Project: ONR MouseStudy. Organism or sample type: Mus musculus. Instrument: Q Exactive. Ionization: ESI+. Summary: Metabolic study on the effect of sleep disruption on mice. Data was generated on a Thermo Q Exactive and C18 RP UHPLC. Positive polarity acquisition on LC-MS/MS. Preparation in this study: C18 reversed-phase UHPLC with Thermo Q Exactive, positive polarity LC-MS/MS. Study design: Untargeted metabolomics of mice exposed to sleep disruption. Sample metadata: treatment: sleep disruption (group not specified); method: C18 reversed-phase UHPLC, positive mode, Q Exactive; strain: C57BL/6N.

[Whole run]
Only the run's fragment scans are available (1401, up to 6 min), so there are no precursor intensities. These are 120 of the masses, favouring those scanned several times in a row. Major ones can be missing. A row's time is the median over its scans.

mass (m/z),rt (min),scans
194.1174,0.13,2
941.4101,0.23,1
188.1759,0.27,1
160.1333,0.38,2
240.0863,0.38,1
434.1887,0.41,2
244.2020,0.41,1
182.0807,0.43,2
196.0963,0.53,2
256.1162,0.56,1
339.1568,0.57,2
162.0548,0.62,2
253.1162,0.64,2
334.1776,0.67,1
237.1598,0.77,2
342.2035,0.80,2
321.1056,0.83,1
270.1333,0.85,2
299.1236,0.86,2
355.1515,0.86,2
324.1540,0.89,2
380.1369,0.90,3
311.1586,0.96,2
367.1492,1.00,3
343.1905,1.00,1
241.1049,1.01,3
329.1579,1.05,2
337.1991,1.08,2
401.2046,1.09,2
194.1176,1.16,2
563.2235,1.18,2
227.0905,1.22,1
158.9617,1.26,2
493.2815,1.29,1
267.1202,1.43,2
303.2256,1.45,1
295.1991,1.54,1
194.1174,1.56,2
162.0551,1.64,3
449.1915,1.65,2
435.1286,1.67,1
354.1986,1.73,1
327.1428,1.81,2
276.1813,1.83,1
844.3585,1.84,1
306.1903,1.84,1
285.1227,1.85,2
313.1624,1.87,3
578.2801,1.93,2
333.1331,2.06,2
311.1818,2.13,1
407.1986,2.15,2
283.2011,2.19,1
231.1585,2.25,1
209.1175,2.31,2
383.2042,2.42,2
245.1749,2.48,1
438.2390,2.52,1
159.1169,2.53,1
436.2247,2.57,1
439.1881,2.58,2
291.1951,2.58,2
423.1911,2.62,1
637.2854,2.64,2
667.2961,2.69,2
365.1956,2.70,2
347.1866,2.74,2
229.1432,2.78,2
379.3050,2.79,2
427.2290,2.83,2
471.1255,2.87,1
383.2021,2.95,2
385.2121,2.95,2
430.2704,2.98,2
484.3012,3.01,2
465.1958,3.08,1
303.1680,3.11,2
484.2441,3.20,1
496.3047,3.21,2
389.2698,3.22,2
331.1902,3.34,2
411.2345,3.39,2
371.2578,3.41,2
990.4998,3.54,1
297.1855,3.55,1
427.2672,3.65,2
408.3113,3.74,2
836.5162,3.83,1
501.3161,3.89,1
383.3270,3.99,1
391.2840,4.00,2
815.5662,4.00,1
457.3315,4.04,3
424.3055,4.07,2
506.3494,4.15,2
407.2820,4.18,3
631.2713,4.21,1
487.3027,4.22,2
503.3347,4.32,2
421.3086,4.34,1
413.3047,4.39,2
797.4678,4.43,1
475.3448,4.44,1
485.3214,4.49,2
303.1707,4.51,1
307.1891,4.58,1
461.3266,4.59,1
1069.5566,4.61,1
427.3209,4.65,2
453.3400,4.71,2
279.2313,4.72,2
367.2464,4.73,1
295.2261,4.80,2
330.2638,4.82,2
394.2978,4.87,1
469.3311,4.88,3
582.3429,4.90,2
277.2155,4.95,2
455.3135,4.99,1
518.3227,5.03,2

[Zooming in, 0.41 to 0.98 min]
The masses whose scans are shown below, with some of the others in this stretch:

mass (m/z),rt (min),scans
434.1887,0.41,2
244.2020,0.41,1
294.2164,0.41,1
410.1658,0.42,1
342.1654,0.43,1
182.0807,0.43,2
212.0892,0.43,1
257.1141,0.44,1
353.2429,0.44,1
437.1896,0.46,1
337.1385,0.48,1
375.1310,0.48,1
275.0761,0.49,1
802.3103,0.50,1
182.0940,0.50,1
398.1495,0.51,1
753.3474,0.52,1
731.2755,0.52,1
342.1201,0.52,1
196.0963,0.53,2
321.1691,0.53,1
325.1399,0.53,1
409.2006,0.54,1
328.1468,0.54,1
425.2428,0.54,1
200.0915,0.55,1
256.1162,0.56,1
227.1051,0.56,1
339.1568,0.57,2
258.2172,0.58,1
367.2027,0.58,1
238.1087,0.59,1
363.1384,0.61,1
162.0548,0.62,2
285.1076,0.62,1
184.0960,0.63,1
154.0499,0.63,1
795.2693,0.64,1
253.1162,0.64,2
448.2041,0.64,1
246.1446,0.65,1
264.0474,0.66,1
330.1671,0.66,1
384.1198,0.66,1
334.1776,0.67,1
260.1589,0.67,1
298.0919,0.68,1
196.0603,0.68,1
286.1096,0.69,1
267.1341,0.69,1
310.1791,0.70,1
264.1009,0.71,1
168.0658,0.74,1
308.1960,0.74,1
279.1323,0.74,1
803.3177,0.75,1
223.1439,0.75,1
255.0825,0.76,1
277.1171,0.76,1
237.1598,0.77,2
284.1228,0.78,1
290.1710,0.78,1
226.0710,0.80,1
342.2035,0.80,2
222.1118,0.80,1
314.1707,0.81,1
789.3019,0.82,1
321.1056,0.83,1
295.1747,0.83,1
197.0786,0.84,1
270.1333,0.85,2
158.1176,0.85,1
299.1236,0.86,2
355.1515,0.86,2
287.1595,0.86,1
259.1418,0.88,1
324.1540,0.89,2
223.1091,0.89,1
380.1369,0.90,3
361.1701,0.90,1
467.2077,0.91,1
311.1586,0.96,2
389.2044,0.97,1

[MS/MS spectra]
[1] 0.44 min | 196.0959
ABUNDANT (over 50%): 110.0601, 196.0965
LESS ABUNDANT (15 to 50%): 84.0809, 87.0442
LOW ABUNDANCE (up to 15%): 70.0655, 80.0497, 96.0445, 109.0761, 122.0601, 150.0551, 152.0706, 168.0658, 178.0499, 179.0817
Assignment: Ion formula C10H14NO3+; adduct and structure open. Estimated probability 1.00.
Annotated peaks:
70.0655 C4H8N+
80.0497 C5H6N+
84.0809 C5H10N+
87.0442 C4H7O2+
96.0445 C5H6NO+
110.0601 C6H8NO+
122.0601 C7H8NO+
150.0551 C8H8NO2+
152.0706 C8H10NO2+
168.0658 C8H10NO3+
196.0965 C10H14NO3+ (precursor)

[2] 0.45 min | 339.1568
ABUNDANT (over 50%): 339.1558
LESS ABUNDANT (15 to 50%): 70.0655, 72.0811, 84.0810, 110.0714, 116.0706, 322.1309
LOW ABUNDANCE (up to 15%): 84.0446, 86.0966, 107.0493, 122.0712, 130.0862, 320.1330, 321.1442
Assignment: Precursor loses NH3 to 322.1309. Formula candidates: C17H19N6O2+ 0.53. Top candidate: [M+H]+ of C17H18N6O2. If C17H19N6O2+: fragments: 322.1309 C17H16N5O2+, 321.1442 C17H17N6O+, 130.0862 C6H12NO2+, 122.0712 C6H8N3+, 116.0706 C5H10NO2+, 110.0714 C5H8N3+, 107.0493 C7H7O+, 86.0966 C5H12N+, 84.0810 C5H10N+, 84.0446 C4H6NO+, 72.0811 C4H10N+, 70.0655 C4H8N+. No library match.

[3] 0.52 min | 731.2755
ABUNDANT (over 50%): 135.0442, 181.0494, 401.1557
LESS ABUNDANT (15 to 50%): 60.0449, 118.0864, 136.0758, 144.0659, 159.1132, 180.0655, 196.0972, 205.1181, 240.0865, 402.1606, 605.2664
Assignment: By mass alone: 144.0659 C6H10NO3+, 136.0758 C8H10NO+, 118.0864 C5H12NO2+, 60.0449 C2H6NO+. Formula: undetermined. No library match.

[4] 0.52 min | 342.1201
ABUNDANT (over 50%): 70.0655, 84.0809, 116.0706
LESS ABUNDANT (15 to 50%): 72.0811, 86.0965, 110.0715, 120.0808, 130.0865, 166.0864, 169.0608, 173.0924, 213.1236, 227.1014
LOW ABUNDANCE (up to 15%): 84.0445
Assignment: Likely formula C15H19NO8 ([M+H]+, ion C15H20NO8+). A better scan would help confirm this. Estimated probability 0.85.
Candidates for C15H19NO8 [M+H]+, with the chance of each:
O=C(O)C(Cc1ccccc1)NC(=O)C1OC(O)C(O)C(O)C1O (in silico), p=0.12
O=CC(O)C(O)C(O)C(O)C(=O)NC(Cc1ccccc1)C(=O)O (in silico), p=0.03
other, p=0.85
Annotated peaks:
70.0655 C4H8N+
72.0811 C4H10N+
84.0445 C4H6NO+
84.0809 C5H10N+
86.0965 C5H12N+
116.0706 C5H10NO2+
120.0808 C8H10N+
130.0865 C6H12NO2+
166.0864 C9H12NO2+

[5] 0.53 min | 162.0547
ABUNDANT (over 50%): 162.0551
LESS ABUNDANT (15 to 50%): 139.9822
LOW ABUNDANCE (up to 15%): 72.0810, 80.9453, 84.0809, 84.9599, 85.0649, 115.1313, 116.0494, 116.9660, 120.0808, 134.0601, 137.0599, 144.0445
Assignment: Likely formula C9H7NO2 ([M+H]+, ion C9H8NO2+).

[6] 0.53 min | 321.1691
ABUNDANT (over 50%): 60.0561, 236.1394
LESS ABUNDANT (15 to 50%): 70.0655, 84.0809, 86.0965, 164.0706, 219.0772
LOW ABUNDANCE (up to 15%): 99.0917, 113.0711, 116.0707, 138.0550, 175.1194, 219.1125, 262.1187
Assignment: By mass alone: 116.0707 C5H10NO2+, 113.0711 C5H9N2O+, 99.0917 C5H11N2+, 86.0965 C5H12N+, 84.0809 C5H10N+, 70.0655 C4H8N+. Formula: undetermined. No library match.

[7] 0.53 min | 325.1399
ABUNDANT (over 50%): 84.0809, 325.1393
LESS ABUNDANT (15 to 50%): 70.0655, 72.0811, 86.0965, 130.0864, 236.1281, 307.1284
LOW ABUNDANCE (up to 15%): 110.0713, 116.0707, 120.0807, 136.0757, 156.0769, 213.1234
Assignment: Likely formula C15H20N2O6 ([M+H]+, ion C15H21N2O6+). A better scan would help confirm this. Estimated probability 0.78.
Annotated peaks:
70.0655 C4H8N+
72.0811 C4H10N+
84.0809 C5H10N+
86.0965 C5H12N+
116.0707 C5H10NO2+
120.0807 C8H10N+
130.0864 C6H12NO2+
136.0757 C8H10NO+
213.1234 C10H17N2O3+
236.1281 C13H18NO3+
307.1284 C15H19N2O5+
325.1393 C15H21N2O6+ (precursor)

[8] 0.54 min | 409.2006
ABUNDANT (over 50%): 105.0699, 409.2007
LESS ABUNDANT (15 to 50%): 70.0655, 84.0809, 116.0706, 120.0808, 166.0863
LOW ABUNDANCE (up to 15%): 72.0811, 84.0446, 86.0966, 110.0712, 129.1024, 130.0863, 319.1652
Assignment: By mass alone: 130.0863 C6H12NO2+, 129.1024 C6H13N2O+, 120.0808 C8H10N+, 116.0706 C5H10NO2+, 110.0712 C5H8N3+, 105.0699 C8H9+, 86.0966 C5H12N+, 84.0809 C5H10N+, 84.0446 C4H6NO+, 72.0811 C4H10N+, 70.0655 C4H8N+. Formula candidates: C17H33N2O7S+ 0.12. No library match.

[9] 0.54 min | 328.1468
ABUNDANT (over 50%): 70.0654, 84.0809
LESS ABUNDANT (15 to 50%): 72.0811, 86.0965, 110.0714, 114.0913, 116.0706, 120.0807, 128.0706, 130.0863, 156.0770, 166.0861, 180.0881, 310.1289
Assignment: By mass alone: 130.0863 C6H12NO2+, 128.0706 C6H10NO2+, 120.0807 C8H10N+, 116.0706 C5H10NO2+, 86.0965 C5H12N+, 84.0809 C5H10N+, 72.0811 C4H10N+, 70.0654 C4H8N+. Formula: undetermined. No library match.

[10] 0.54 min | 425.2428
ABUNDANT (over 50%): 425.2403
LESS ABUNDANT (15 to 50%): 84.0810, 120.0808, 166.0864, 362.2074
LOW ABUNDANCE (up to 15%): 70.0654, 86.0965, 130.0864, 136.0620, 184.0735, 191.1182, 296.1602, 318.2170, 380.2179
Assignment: By mass alone: 130.0864 C6H12NO2+, 120.0808 C8H10N+, 86.0965 C5H12N+, 84.0810 C5H10N+, 70.0654 C4H8N+. Formula: undetermined. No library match.

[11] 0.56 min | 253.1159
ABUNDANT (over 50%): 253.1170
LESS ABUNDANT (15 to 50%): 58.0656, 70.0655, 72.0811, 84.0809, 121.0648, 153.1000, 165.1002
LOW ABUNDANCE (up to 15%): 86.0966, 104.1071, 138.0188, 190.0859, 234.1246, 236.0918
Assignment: [M+Na]+ of C10H18N2O4; best candidate, uncertain: N,N'-Diacetyl-lysine, CC(=O)NCCCCC(NC(C)=O)C(=O)O. Estimated probability 0.62.
Candidates for C10H18N2O4 [M+Na]+, with the chance of each:
N,N'-Diacetyl-lysine, CC(=O)NCCCCC(NC(C)=O)C(=O)O, p=0.62
other, p=0.38
Annotated peaks:
58.0656 C3H8N+
70.0655 C4H8N+
72.0811 C4H10N+
84.0809 C5H10N+
86.0966 C5H12N+
104.1071 C5H14NO+
121.0648 C8H9O+
138.0188 C6H4NO3+
153.1000 C6H14N2NaO+
165.1002 C7H14N2NaO+
253.1170 C10H18N2NaO4+ (precursor)

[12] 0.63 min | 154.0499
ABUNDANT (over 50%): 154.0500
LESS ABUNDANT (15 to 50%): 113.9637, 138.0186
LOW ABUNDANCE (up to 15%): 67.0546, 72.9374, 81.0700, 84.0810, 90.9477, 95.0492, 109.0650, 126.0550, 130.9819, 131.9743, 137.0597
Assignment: Best ion formula, uncertain: C7H8NO3+. Possibly formed in the source.

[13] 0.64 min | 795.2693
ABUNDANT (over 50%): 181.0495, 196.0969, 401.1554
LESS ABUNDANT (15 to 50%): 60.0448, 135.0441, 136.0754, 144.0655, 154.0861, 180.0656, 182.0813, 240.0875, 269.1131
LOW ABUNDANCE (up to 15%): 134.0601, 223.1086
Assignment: By mass alone: 144.0655 C6H10NO3+, 60.0448 C2H6NO+. Formula: undetermined. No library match.

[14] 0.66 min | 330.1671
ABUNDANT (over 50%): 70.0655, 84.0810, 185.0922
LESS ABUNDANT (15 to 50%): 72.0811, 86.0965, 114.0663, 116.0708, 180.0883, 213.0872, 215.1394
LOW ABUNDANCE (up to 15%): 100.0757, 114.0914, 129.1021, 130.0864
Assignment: Likely formula C14H23N3O6 ([M+H]+, ion C14H24N3O6+). Estimated probability 0.97.
Annotated peaks:
70.0655 C4H8N+
72.0811 C4H10N+
84.0810 C5H10N+
86.0965 C5H12N+
100.0757 C5H10NO+
114.0663 C4H8N3O+
114.0914 C6H12NO+
116.0708 C5H10NO2+
129.1021 C6H13N2O+
130.0864 C6H12NO2+
185.0922 C8H13N2O3+
213.0872 C9H13N2O4+
215.1394 C10H19N2O3+

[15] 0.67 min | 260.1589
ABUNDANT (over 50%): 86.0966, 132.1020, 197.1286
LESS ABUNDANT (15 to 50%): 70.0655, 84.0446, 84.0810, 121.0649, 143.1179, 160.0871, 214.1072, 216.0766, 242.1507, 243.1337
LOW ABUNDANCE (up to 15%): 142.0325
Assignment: Likely formula C11H21N3O4 ([M+H]+, ion C11H22N3O4+). Estimated probability 0.99.
Candidates for C11H21N3O4 [M+H]+, with the chance of each:
Gln-Leu, CC(C)CC(NC(=O)C(N)CCC(N)=O)C(=O)O, p=0.10
other, p=0.90
Annotated peaks:
70.0655 C4H8N+
84.0446 C4H6NO+
84.0810 C5H10N+
86.0966 C5H12N+
121.0649 C8H9O+
132.1020 C6H14NO2+
143.1179 C7H15N2O+
160.0871 C9H10N3+
197.1286 C10H17N2O2+
214.1072 C10H16NO4+
242.1507 C11H20N3O3+
243.1337 C11H19N2O4+

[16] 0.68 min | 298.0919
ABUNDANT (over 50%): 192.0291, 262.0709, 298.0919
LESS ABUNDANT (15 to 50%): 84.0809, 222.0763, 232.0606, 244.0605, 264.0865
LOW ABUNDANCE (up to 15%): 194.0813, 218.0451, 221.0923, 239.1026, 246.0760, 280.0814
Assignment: Best ion formula, uncertain: C13H16NO7+. Estimated probability 0.54.
Annotated peaks:
84.0809 C5H10N+
192.0291 C9H6NO4+
194.0813 C10H12NO3+
218.0451 C11H8NO4+
222.0763 C11H12NO4+
232.0606 C12H10NO4+
244.0605 C13H10NO4+
262.0709 C13H12NO5+
280.0814 C13H14NO6+
298.0919 C13H16NO7+ (precursor)

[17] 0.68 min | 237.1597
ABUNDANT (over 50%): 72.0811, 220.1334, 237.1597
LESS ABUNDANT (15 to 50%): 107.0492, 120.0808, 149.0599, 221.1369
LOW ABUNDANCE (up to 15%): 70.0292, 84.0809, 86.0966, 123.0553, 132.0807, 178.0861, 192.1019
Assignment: Ion formula C13H21N2O2+; adduct and structure open. Estimated probability 1.00.
Annotated peaks:
70.0292 C3H4NO+
72.0811 C4H10N+
84.0809 C5H10N+
86.0966 C5H12N+
107.0492 C7H7O+
120.0808 C8H10N+
123.0553 C6H7N2O+
132.0807 C9H10N+
149.0599 C9H9O2+
178.0861 C10H12NO2+
192.1019 C11H14NO2+
220.1334 C13H18NO2+
237.1597 C13H21N2O2+ (precursor)

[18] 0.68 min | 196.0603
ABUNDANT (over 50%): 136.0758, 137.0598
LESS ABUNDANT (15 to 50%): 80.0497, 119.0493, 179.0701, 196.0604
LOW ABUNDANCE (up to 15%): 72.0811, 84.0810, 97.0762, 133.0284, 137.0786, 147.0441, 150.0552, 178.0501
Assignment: Likely formula C9H9NO4 ([M+H]+, ion C9H10NO4+). Estimated probability 0.76.
Candidates for C9H9NO4 [M+H]+, with the chance of each:
Dopaquinone, NC(CC1=CC(=O)C(=O)C=C1)C(=O)O, p=0.11
other, p=0.89
Annotated peaks:
80.0497 C5H6N+
119.0493 C8H7O+
133.0284 C8H5O2+
137.0598 C8H9O2+
150.0552 C8H8NO2+
178.0501 C9H8NO3+
196.0604 C9H10NO4+ (precursor)

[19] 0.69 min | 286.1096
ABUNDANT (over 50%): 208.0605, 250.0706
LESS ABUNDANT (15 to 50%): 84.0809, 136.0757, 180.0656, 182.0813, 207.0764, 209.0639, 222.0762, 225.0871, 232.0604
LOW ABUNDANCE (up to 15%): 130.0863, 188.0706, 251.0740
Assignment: By mass alone: 130.0863 C6H12NO2+, 84.0809 C5H10N+. Formula: undetermined. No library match.

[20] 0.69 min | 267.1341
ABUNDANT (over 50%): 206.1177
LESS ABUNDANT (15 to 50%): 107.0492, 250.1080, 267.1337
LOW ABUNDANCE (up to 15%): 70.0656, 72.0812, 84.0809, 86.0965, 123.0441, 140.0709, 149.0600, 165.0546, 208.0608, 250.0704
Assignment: Likely formula C13H18N2O4 ([M+H]+, ion C13H19N2O4+). Estimated probability 0.76.
Candidates for C13H18N2O4 [M+H]+, with the chance of each:
2-(4-aminobutanoylamino)-3-(4-hydroxyphenyl)propanoic acid, NCCCC(=O)NC(Cc1ccc(O)cc1)C(=O)O, p=0.41
CC(CC(N)=O)NC(Cc1ccc(O)cc1)C(=O)O, p=0.12
other, p=0.47
Annotated peaks:
70.0656 C4H8N+
72.0812 C4H10N+
84.0809 C5H10N+
86.0965 C5H12N+
107.0492 C7H7O+
123.0441 C7H7O2+
140.0709 C7H10NO2+
149.0600 C9H9O2+
165.0546 C9H9O3+
206.1177 C12H16NO2+
208.0608 C10H10NO4+
250.1080 C13H16NO4+
267.1337 C13H19N2O4+ (precursor)

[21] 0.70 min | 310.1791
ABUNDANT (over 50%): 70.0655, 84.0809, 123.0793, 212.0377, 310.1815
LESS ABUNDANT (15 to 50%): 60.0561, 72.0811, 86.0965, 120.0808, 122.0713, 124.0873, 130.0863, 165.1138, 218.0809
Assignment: By mass alone: 130.0863 C6H12NO2+, 120.0808 C8H10N+, 86.0965 C5H12N+, 84.0809 C5H10N+, 72.0811 C4H10N+, 70.0655 C4H8N+. Formula candidates: C12H28N3O4S+ 0.09. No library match.

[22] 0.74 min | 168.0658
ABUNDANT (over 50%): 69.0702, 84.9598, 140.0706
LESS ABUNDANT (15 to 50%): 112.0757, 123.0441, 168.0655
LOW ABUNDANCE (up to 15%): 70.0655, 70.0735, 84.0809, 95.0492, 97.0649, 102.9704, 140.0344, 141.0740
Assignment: Ion formula C8H10NO3+; adduct and structure open. Estimated probability 0.99.
Annotated peaks:
69.0702 C5H9+
70.0655 C4H8N+
84.0809 C5H10N+
95.0492 C6H7O+
97.0649 C6H9O+
112.0757 C6H10NO+
123.0441 C7H7O2+
140.0344 C6H6NO3+
140.0706 C7H10NO2+
168.0655 C8H10NO3+ (precursor)

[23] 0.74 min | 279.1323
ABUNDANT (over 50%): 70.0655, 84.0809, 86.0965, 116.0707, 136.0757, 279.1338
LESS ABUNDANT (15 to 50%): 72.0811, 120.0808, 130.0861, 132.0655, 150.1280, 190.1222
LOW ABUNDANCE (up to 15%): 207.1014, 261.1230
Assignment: Likely formula C14H18N2O4 ([M+H]+, ion C14H19N2O4+). Estimated probability 0.90. Likely class: Carboxylic acids and derivatives.
Candidates for C14H18N2O4 [M+H]+, with the chance of each:
tyrosyl-proline, NC(Cc1ccc(O)cc1)C(=O)N1CCCC1C(=O)O, p=0.10
other, p=0.90
Annotated peaks:
70.0655 C4H8N+
72.0811 C4H10N+
84.0809 C5H10N+
86.0965 C5H12N+
116.0707 C5H10NO2+
120.0808 C8H10N+
130.0861 C6H12NO2+
132.0655 C5H10NO3+
136.0757 C8H10NO+
150.1280 C10H16N+
190.1222 C12H16NO+
207.1014 C12H15O3+
261.1230 C14H17N2O3+
279.1338 C14H19N2O4+ (precursor)

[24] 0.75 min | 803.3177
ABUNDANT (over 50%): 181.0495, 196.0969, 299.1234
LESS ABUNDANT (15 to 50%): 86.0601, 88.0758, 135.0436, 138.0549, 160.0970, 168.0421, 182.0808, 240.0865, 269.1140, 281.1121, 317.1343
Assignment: By mass alone: 160.0970 C7H14NO3+, 88.0758 C4H10NO+, 86.0601 C4H8NO+. Formula: undetermined. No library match.

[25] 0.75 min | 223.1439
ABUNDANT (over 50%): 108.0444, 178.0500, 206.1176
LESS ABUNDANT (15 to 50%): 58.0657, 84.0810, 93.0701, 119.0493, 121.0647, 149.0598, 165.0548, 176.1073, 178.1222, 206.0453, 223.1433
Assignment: Best ion formula, uncertain: C12H19N2O2+. Estimated probability 0.89.
Annotated peaks:
58.0657 C3H8N+
84.0810 C5H10N+
93.0701 C7H9+
108.0444 C6H6NO+
119.0493 C8H7O+
121.0647 C8H9O+
149.0598 C9H9O2+
176.1073 C11H14NO+
178.1222 C11H16NO+
206.1176 C12H16NO2+
223.1433 C12H19N2O2+ (precursor)

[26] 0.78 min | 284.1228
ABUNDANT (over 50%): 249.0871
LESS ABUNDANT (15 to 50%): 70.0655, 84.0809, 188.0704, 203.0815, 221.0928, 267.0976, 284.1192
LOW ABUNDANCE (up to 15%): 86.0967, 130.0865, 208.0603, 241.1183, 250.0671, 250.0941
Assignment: Ion formula C12H18N3O5+; adduct and structure open. Estimated probability 0.99.
Annotated peaks:
70.0655 C4H8N+
84.0809 C5H10N+
86.0967 C5H12N+
130.0865 C6H12NO2+
188.0704 C11H10NO2+
203.0815 C11H11N2O2+
208.0603 C10H10NO4+
221.0928 C11H13N2O3+
241.1183 C11H17N2O4+
249.0871 C12H13N2O4+
250.0941 C12H14N2O4+•
267.0976 C12H15N2O5+

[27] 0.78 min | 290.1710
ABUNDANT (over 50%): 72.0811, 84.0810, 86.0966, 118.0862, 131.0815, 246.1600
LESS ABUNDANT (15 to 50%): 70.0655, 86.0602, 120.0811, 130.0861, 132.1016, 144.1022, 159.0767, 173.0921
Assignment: Likely formula C12H23N3O5 ([M+H]+, ion C12H24N3O5+). Estimated probability 0.94.
Annotated peaks:
70.0655 C4H8N+
72.0811 C4H10N+
84.0810 C5H10N+
86.0602 C4H8NO+
86.0966 C5H12N+
118.0862 C5H12NO2+
120.0811 C8H10N+
130.0861 C6H12NO2+
131.0815 C5H11N2O2+
132.1016 C6H14NO2+
144.1022 C7H14NO2+
159.0767 C6H11N2O3+
173.0921 C7H13N2O3+

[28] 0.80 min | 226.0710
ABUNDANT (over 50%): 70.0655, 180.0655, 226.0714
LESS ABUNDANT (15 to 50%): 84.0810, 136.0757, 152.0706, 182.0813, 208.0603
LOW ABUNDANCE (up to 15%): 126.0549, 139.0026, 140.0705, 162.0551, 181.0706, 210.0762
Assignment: Likely formula C10H11NO5 ([M+H]+, ion C10H12NO5+). Estimated probability 0.85.
Annotated peaks:
70.0655 C4H8N+
126.0549 C6H8NO2+
136.0757 C8H10NO+
140.0705 C7H10NO2+
152.0706 C8H10NO2+
162.0551 C9H8NO2+
180.0655 C9H10NO3+
182.0813 C9H12NO3+
208.0603 C10H10NO4+
226.0714 C10H12NO5+ (precursor)

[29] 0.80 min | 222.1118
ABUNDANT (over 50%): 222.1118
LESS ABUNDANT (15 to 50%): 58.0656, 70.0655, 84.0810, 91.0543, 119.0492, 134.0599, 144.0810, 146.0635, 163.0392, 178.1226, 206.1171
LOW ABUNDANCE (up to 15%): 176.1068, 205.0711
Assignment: Ion formula C12H16NO3+; adduct and structure open. Estimated probability 0.99.
Annotated peaks:
58.0656 C3H8N+
70.0655 C4H8N+
84.0810 C5H10N+
91.0543 C7H7+
119.0492 C8H7O+
134.0599 C8H8NO+
144.0810 C10H10N+
163.0392 C9H7O3+
176.1068 C11H14NO+
178.1226 C11H16NO+
222.1118 C12H16NO3+ (precursor)

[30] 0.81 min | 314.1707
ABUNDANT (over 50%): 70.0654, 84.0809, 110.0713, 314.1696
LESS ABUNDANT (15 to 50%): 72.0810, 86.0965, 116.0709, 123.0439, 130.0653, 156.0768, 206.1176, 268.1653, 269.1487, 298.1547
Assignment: Likely formula C14H23N3O5 ([M+H]+, ion C14H24N3O5+). Estimated probability 0.73.
Annotated peaks:
70.0654 C4H8N+
72.0810 C4H10N+
84.0809 C5H10N+
86.0965 C5H12N+
110.0713 C5H8N3+
116.0709 C5H10NO2+
123.0439 C7H7O2+
130.0653 C9H8N+
156.0768 C6H10N3O2+
206.1176 C12H16NO2+
268.1653 C13H22N3O3+
269.1487 C13H21N2O4+
314.1696 C14H24N3O5+ (precursor)

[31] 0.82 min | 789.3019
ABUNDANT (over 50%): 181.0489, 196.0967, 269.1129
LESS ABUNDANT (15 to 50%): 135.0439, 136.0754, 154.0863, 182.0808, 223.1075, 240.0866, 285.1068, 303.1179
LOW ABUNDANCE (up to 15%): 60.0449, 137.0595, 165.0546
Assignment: By mass alone: 154.0863 C8H12NO2+, 60.0449 C2H6NO+. Formula: undetermined. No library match.

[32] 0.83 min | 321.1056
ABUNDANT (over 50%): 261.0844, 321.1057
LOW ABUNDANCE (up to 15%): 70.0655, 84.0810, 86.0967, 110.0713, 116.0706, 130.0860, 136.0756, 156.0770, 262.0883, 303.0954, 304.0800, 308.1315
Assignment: Ion formula C13H18N2NaO6+; adduct and structure open. This ion alone may not settle the call. Estimated probability 0.91.
Annotated peaks:
70.0655 C4H8N+
84.0810 C5H10N+
86.0967 C5H12N+
116.0706 C5H10NO2+
136.0756 C8H10NO+
261.0844 C11H14N2NaO4+
304.0800 C13H15NNaO6+
321.1057 C13H18N2NaO6+ (precursor)

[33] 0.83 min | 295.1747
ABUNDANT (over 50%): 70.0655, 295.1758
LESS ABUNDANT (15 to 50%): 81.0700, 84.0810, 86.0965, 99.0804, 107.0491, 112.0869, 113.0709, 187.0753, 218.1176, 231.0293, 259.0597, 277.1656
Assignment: Formula candidates: C14H23N4O3+ 0.58. Top candidate: [M+H]+ of C14H22N4O3. If C14H23N4O3+: fragments: 277.1656 C14H21N4O2+, 218.1176 C13H16NO2+, 187.0753 C12H11O2+, 113.0709 C5H9N2O+, 112.0869 C5H10N3+, 107.0491 C7H7O+, 99.0804 C6H11O+, 86.0965 C5H12N+, 84.0810 C5H10N+, 81.0700 C6H9+, 70.0655 C4H8N+. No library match.

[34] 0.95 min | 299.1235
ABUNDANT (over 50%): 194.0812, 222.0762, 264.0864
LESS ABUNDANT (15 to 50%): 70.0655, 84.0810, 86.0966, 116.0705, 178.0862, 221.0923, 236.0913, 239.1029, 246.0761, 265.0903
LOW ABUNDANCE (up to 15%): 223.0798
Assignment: Ion formula C13H19N2O6+; adduct and structure open. Estimated probability 0.99.
Annotated peaks:
70.0655 C4H8N+
84.0810 C5H10N+
86.0966 C5H12N+
116.0705 C5H10NO2+
178.0862 C10H12NO2+
194.0812 C10H12NO3+
221.0923 C11H13N2O3+
222.0762 C11H12NO4+
236.0913 C12H14NO4+
239.1029 C11H15N2O4+
246.0761 C13H12NO4+
264.0864 C13H14NO5+

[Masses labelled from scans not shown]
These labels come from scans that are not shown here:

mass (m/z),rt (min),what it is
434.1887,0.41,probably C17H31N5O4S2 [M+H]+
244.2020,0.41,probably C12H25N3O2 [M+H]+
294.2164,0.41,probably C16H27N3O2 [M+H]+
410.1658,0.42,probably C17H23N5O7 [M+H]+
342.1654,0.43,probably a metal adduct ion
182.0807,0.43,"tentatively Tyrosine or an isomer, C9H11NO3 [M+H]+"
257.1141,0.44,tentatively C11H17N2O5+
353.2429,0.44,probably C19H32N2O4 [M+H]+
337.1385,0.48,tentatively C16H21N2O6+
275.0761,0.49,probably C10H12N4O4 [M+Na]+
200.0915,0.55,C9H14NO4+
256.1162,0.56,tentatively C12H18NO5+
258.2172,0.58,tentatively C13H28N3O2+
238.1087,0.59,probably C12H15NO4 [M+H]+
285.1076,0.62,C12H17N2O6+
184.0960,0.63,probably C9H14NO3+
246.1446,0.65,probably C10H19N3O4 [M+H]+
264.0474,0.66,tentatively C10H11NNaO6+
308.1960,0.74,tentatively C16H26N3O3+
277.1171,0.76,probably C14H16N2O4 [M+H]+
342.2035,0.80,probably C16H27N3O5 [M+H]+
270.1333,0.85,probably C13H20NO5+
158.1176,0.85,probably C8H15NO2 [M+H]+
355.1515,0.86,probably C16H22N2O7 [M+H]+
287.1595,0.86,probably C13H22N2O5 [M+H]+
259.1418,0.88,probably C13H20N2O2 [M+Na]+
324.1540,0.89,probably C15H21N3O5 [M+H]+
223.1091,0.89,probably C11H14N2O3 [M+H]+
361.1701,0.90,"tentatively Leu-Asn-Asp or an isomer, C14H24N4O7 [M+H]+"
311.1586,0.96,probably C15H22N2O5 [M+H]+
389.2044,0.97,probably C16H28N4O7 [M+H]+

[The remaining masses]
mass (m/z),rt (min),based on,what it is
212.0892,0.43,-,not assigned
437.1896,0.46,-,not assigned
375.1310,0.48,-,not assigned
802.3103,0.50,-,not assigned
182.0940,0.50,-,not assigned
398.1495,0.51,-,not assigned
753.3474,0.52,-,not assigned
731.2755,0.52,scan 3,not assigned
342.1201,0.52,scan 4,probably C15H19NO8 [M+H]+
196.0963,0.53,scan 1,C10H14NO3+
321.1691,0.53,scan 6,not assigned
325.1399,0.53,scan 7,probably C15H20N2O6 [M+H]+
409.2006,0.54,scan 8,not assigned
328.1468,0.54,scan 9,not assigned
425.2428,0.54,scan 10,not assigned
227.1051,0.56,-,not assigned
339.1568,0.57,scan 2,not assigned
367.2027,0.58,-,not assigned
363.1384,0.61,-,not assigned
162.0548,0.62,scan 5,probably C9H7NO2 [M+H]+
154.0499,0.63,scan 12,tentatively C7H8NO3+
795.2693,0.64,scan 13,not assigned
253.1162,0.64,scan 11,"tentatively N,N'-Diacetyl-lysine, C10H18N2O4 [M+Na]+"
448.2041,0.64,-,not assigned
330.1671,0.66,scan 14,probably C14H23N3O6 [M+H]+
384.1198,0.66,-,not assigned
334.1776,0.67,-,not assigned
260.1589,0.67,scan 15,probably C11H21N3O4 [M+H]+
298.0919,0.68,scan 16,tentatively C13H16NO7+
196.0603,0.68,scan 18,probably C9H9NO4 [M+H]+
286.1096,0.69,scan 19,not assigned
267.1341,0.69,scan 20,probably C13H18N2O4 [M+H]+
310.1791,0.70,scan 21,not assigned
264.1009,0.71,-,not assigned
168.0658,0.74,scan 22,C8H10NO3+
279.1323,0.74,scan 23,probably C14H18N2O4 [M+H]+
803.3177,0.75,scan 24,not assigned
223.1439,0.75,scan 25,tentatively C12H19N2O2+
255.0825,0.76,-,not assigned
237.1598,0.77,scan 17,C13H21N2O2+
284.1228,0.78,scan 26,C12H18N3O5+
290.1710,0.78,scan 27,probably C12H23N3O5 [M+H]+
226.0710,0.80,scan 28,probably C10H11NO5 [M+H]+
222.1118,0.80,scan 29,C12H16NO3+
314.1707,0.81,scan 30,probably C14H23N3O5 [M+H]+
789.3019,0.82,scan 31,not assigned
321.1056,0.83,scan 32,probably C13H18N2NaO6+
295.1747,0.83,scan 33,not assigned
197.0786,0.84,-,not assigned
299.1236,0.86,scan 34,C13H19N2O6+
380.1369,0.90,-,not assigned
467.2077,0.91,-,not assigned